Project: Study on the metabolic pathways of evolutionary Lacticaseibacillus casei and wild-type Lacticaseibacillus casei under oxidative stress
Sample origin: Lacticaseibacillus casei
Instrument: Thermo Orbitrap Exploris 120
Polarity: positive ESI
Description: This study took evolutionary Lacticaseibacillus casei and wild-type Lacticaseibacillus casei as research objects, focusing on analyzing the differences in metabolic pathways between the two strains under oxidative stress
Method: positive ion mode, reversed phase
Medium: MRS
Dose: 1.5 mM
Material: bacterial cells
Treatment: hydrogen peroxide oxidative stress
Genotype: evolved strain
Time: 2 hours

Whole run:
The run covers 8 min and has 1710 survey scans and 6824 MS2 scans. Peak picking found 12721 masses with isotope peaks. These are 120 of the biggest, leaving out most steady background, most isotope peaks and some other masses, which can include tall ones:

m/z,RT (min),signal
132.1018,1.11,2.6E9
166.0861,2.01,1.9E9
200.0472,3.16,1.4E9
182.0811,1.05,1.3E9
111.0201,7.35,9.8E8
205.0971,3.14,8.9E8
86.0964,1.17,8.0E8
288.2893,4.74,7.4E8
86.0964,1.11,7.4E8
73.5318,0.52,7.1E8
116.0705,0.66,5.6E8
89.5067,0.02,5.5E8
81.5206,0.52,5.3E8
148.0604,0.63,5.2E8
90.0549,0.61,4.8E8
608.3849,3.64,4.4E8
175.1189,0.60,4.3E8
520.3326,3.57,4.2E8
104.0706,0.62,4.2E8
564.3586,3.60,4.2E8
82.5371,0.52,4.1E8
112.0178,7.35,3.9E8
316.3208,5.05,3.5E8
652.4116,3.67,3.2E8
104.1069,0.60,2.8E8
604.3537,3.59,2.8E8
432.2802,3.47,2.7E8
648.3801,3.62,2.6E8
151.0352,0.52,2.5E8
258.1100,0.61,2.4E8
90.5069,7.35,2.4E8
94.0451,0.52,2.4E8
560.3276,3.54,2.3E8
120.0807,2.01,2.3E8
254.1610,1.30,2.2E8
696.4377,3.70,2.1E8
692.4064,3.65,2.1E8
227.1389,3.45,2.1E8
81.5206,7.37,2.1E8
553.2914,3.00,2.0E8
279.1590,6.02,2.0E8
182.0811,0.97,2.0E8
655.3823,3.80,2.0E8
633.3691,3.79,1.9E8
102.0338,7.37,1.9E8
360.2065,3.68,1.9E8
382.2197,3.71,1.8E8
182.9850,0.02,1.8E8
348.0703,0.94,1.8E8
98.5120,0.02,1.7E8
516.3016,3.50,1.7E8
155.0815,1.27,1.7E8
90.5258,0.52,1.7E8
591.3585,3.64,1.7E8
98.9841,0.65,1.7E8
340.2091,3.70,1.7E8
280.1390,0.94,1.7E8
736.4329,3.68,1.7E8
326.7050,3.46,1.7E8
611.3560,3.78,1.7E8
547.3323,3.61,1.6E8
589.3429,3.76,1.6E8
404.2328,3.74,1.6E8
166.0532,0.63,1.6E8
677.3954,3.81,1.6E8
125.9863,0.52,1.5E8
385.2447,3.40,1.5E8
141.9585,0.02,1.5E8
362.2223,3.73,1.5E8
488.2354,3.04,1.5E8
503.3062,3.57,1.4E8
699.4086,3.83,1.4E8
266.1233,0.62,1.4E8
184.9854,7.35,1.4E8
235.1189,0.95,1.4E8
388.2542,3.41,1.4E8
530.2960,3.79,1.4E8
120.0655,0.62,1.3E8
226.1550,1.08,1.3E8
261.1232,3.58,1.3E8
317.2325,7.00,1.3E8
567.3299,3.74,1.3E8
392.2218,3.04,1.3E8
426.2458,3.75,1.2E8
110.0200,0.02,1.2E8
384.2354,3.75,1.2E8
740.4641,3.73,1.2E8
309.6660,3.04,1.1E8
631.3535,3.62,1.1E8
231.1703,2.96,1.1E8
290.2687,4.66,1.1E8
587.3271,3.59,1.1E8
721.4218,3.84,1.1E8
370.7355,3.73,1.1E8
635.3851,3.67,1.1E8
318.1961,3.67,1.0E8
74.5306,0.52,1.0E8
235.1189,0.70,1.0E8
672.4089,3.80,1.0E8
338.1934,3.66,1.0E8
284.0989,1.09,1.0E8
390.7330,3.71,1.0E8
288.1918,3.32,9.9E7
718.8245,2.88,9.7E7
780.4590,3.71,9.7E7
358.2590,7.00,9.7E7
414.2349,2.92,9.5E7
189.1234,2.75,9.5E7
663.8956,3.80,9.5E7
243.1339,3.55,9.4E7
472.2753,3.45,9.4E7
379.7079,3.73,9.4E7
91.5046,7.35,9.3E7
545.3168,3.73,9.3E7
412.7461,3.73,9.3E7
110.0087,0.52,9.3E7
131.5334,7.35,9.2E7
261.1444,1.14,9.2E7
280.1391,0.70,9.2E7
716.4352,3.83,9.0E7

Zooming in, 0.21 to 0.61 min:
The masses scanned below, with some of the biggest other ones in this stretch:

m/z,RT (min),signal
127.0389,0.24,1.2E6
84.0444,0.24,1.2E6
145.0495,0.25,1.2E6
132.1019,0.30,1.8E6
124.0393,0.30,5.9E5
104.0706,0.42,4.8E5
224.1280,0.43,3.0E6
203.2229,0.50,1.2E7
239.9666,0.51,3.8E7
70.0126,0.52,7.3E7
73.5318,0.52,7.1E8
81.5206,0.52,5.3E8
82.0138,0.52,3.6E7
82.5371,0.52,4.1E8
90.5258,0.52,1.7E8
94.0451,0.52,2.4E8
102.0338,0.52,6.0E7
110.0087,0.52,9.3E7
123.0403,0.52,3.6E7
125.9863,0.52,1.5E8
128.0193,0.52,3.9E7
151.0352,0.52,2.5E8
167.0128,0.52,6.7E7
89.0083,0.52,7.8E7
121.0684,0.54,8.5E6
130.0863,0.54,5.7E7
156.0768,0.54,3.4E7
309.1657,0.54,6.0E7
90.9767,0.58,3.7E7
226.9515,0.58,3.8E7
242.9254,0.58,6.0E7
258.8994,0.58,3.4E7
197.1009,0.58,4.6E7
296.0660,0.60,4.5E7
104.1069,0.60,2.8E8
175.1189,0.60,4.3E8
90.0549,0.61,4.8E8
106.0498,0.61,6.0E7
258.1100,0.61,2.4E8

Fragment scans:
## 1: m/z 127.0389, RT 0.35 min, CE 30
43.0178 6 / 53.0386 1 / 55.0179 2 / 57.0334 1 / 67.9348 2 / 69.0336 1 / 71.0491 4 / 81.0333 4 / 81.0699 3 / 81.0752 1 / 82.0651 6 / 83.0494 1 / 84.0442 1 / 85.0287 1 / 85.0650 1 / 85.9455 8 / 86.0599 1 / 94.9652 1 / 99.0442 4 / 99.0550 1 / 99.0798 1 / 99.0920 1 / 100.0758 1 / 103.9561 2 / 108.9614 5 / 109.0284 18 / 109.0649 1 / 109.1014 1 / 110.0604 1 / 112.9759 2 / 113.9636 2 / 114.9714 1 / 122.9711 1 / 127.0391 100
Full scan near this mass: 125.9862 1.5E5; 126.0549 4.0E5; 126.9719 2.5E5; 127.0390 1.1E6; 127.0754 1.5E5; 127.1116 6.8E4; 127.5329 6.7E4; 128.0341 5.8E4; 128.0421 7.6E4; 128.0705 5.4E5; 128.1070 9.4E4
Assigned product ions: 109.0284 C6H5O2+, 81.0333 C5H5O+, 71.0491 C4H7O+, 43.0178 C2H3O+. Ion formula C6H7O3+; adduct and structure open.

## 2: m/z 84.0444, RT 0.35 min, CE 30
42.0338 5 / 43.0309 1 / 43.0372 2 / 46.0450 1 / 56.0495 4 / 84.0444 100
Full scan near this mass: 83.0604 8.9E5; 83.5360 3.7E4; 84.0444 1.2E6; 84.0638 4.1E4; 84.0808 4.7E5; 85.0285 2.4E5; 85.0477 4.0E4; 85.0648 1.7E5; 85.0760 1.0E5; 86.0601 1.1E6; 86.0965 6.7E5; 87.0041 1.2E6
Assigned product ions: 56.0495 C3H6N+, 42.0338 C2H4N+. Ion formula C4H6NO+; adduct and structure open.

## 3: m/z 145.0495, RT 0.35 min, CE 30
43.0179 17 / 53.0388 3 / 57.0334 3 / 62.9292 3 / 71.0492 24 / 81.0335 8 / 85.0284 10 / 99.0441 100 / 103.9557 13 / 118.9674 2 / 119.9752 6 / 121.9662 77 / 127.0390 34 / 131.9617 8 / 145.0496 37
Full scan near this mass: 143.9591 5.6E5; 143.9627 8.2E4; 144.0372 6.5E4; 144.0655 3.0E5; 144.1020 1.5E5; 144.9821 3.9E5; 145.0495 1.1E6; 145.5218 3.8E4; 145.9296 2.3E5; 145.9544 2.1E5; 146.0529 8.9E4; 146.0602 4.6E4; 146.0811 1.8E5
Fragments: 127.0390 C6H7O3+, 99.0441 C5H7O2+, 71.0492 C4H7O+. Ion formula C6H9O4+; adduct and structure open.

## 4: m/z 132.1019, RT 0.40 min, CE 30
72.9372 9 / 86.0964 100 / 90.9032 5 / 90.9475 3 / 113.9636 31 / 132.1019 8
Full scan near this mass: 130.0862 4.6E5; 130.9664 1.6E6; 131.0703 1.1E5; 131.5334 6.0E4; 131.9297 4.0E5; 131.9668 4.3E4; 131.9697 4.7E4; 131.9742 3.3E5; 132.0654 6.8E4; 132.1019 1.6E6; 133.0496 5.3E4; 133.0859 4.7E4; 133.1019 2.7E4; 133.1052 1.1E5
Likely formula C6H13NO2 ([M+H]+, ion C6H14NO2+).
Chance of each structure for C6H13NO2 [M+H]+:
  29% Leucine, CC(C)CC(N)C(=O)O
  12% Isoleucine, CCC(C)C(N)C(=O)O
  5% Norleucine, CCCCC(N)C(=O)O
  54% other

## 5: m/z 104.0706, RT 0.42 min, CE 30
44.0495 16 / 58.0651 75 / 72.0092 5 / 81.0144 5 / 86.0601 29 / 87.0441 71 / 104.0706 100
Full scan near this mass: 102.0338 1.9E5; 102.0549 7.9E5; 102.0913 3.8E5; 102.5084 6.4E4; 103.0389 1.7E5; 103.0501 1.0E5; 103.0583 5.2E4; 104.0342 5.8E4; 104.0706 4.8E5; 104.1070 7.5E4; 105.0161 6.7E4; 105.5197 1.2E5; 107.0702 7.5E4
Fragments: 87.0441 C4H7O2+, 86.0601 C4H8NO+, 58.0651 C3H8N+, 44.0495 C2H6N+. Likely formula C4H9NO2 ([M+H]+, ion C4H10NO2+).
Chance of each structure for C4H9NO2 [M+H]+:
  21% gamma-Aminobutyric acid, NCCCC(=O)O
  79% other

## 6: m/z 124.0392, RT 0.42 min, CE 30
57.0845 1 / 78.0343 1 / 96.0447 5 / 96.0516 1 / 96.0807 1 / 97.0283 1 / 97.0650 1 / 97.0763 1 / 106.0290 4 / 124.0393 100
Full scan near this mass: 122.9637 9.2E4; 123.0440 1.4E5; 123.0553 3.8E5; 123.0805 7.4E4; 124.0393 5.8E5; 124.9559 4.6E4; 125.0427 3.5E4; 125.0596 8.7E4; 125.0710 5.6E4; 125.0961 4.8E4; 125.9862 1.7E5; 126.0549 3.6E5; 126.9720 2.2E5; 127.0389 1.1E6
Assigned ions: 106.0290 C6H4NO+, 97.0283 C5H5O2+, 96.0447 C5H6NO+. Likely formula C6H5NO2 ([M+H]+, ion C6H6NO2+).
Chance of each structure for C6H5NO2 [M+H]+:
  47% Picolinic acid, O=C(O)c1ccccn1
  53% other

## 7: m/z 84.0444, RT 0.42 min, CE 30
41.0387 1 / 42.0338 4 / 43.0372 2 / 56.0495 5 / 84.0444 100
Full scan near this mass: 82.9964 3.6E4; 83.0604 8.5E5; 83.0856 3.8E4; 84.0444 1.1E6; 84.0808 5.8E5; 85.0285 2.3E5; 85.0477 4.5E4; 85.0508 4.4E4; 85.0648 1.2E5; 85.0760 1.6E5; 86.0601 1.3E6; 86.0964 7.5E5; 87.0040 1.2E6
Fragments: 56.0495 C3H6N+, 42.0338 C2H4N+, 41.0387 C3H5+. Ion formula C4H6NO+; adduct and structure open.

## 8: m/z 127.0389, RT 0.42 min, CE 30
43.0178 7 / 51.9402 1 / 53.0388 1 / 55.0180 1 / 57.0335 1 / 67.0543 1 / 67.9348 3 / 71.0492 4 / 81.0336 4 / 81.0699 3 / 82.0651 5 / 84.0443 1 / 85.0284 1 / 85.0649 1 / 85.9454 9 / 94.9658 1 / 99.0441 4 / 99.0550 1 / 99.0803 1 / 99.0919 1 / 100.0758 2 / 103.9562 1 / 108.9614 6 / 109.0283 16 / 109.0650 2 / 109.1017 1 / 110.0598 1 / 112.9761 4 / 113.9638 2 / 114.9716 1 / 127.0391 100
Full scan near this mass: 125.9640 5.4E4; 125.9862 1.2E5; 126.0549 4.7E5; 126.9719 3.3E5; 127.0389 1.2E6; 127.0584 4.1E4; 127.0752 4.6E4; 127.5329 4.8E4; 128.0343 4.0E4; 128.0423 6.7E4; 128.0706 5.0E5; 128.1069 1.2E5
Assigned ions: 109.0283 C6H5O2+, 99.0441 C5H7O2+, 43.0178 C2H3O+. Ion formula C6H7O3+; adduct and structure open.

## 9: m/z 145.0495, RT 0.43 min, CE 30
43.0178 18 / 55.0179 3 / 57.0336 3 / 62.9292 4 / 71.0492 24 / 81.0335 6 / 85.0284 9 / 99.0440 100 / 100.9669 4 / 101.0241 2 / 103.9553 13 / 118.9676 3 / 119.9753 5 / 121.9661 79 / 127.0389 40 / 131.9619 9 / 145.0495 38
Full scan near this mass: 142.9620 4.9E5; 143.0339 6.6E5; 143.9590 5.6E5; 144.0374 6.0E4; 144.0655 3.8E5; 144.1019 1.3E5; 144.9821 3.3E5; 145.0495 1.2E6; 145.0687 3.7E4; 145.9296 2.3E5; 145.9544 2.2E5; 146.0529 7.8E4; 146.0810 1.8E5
Assigned product ions: 127.0389 C6H7O3+, 99.0440 C5H7O2+, 71.0492 C4H7O+. Ion formula C6H9O4+; adduct and structure open.

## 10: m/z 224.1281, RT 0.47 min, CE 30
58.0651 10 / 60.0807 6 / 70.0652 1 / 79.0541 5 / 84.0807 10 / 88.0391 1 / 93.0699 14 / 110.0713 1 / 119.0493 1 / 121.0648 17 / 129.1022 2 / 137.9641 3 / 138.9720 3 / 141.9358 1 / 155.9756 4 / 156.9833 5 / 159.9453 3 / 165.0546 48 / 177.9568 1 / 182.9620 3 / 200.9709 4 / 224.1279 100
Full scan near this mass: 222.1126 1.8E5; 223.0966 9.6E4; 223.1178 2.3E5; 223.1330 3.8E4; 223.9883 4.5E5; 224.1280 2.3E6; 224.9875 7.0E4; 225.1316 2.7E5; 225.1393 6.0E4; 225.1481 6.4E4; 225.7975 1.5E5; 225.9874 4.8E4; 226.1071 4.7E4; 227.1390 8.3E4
Peaks explained: 165.0546 C9H9O3+, 121.0648 C8H9O+, 93.0699 C7H9+, 84.0807 C5H10N+, 60.0807 C3H10N+, 58.0651 C3H8N+. Ion formula C12H18NO3+; adduct and structure open.

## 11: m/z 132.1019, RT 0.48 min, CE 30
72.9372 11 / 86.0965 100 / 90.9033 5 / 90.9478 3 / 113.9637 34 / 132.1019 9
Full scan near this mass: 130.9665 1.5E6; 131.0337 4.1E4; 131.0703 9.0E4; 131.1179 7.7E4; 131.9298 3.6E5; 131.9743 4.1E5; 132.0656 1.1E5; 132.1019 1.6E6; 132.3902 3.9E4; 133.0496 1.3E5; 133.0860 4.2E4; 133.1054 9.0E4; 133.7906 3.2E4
Likely formula C6H13NO2 ([M+H]+, ion C6H14NO2+).
Chance of each structure for C6H13NO2 [M+H]+:
  29% Leucine, CC(C)CC(N)C(=O)O
  12% Isoleucine, CCC(C)C(N)C(=O)O
  5% Norleucine, CCCCC(N)C(=O)O
  54% other

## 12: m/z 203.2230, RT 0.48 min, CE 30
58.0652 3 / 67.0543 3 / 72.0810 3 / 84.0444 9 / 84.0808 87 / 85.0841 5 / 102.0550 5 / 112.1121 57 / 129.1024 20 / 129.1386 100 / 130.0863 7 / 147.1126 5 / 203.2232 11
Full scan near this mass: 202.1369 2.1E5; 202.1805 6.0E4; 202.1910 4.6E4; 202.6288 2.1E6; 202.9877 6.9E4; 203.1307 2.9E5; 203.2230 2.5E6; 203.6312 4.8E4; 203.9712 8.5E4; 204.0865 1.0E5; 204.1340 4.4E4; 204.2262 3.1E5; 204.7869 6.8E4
Fragments: 129.1386 C7H17N2+, 84.0808 C5H10N+, 72.0810 C4H10N+, 58.0652 C3H8N+. Level 2: Spermine | C10H26N4 | [M+H]+ | NCCCNCCCCNCCCN

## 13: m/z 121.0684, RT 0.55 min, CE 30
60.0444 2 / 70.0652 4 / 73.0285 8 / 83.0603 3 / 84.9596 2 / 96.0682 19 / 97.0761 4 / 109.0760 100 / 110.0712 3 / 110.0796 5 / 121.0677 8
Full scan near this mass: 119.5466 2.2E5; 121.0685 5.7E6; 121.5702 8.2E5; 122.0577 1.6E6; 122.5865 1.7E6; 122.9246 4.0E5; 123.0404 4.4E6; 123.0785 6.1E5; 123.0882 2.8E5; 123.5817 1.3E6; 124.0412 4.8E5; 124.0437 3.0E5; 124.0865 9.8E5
Not annotated.

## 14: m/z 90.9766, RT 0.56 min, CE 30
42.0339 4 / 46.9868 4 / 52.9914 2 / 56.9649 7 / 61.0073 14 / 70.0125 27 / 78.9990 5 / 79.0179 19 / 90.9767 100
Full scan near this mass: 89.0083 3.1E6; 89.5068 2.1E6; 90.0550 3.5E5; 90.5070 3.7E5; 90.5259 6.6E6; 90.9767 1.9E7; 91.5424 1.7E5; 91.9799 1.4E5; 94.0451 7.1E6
Mass differences fit CO2 to 46.9868.

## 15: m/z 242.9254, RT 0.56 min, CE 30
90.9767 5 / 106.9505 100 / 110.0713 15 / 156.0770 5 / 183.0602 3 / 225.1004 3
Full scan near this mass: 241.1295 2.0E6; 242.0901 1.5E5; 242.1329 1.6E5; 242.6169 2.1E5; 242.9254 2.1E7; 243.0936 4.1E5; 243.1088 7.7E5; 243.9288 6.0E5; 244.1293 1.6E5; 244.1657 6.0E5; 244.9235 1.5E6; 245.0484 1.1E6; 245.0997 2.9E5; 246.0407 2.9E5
Probably not a sample metabolite as such: salt cluster ion, C3H3O6Na3K+.

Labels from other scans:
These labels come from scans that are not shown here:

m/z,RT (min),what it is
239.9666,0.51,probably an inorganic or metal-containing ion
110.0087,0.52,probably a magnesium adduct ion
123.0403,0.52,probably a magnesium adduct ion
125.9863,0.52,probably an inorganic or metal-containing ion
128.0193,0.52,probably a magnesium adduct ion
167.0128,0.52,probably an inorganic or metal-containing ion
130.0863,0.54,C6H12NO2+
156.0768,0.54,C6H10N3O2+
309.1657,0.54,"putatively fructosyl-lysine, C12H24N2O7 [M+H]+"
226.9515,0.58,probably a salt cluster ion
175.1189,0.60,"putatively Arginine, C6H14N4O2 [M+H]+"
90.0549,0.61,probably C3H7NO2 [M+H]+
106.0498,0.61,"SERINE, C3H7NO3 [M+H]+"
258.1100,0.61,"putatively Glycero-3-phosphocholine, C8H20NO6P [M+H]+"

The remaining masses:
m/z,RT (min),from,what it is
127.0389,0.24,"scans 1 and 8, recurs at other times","C6H7O3+ (perhaps background, or a peak's tail)"
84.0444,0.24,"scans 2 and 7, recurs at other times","C4H6NO+ (perhaps background, or a peak's tail)"
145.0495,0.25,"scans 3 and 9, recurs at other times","C6H9O4+ (perhaps background, or a peak's tail)"
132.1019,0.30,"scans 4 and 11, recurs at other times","probably C6H13NO2 [M+H]+ (perhaps background, or a peak's tail)"
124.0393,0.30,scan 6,probably C6H5NO2 [M+H]+
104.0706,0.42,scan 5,probably C4H9NO2 [M+H]+
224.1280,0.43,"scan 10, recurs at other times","C12H18NO3+ (perhaps background, or a peak's tail)"
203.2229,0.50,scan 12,"putatively Spermine, C10H26N4 [M+H]+"
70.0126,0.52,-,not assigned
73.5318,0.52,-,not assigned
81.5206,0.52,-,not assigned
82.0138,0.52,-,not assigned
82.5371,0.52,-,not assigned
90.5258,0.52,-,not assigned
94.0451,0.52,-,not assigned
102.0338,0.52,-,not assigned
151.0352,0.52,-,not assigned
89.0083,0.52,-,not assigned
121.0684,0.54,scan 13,not assigned
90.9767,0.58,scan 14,not assigned
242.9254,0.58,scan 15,probably a salt cluster ion
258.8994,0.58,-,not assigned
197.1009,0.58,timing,probably [M+Na]+ of the molecule that gives 175.1189 (putatively Arginine)
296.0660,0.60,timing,probably [M+K]+ of the molecule that gives 258.1100 (putatively Glycero-3-phosphocholine)
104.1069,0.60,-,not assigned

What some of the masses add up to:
- At 0.60 min, 2 masses probably come from one molecule, putatively Arginine (C6H14N4O2): 175.1189 [M+H]+ and 197.1009 [M+Na]+.
- At 0.61 min, 2 masses probably come from one molecule, putatively Glycero-3-phosphocholine (C8H20NO6P): 258.1100 [M+H]+ and 296.0660 [M+K]+.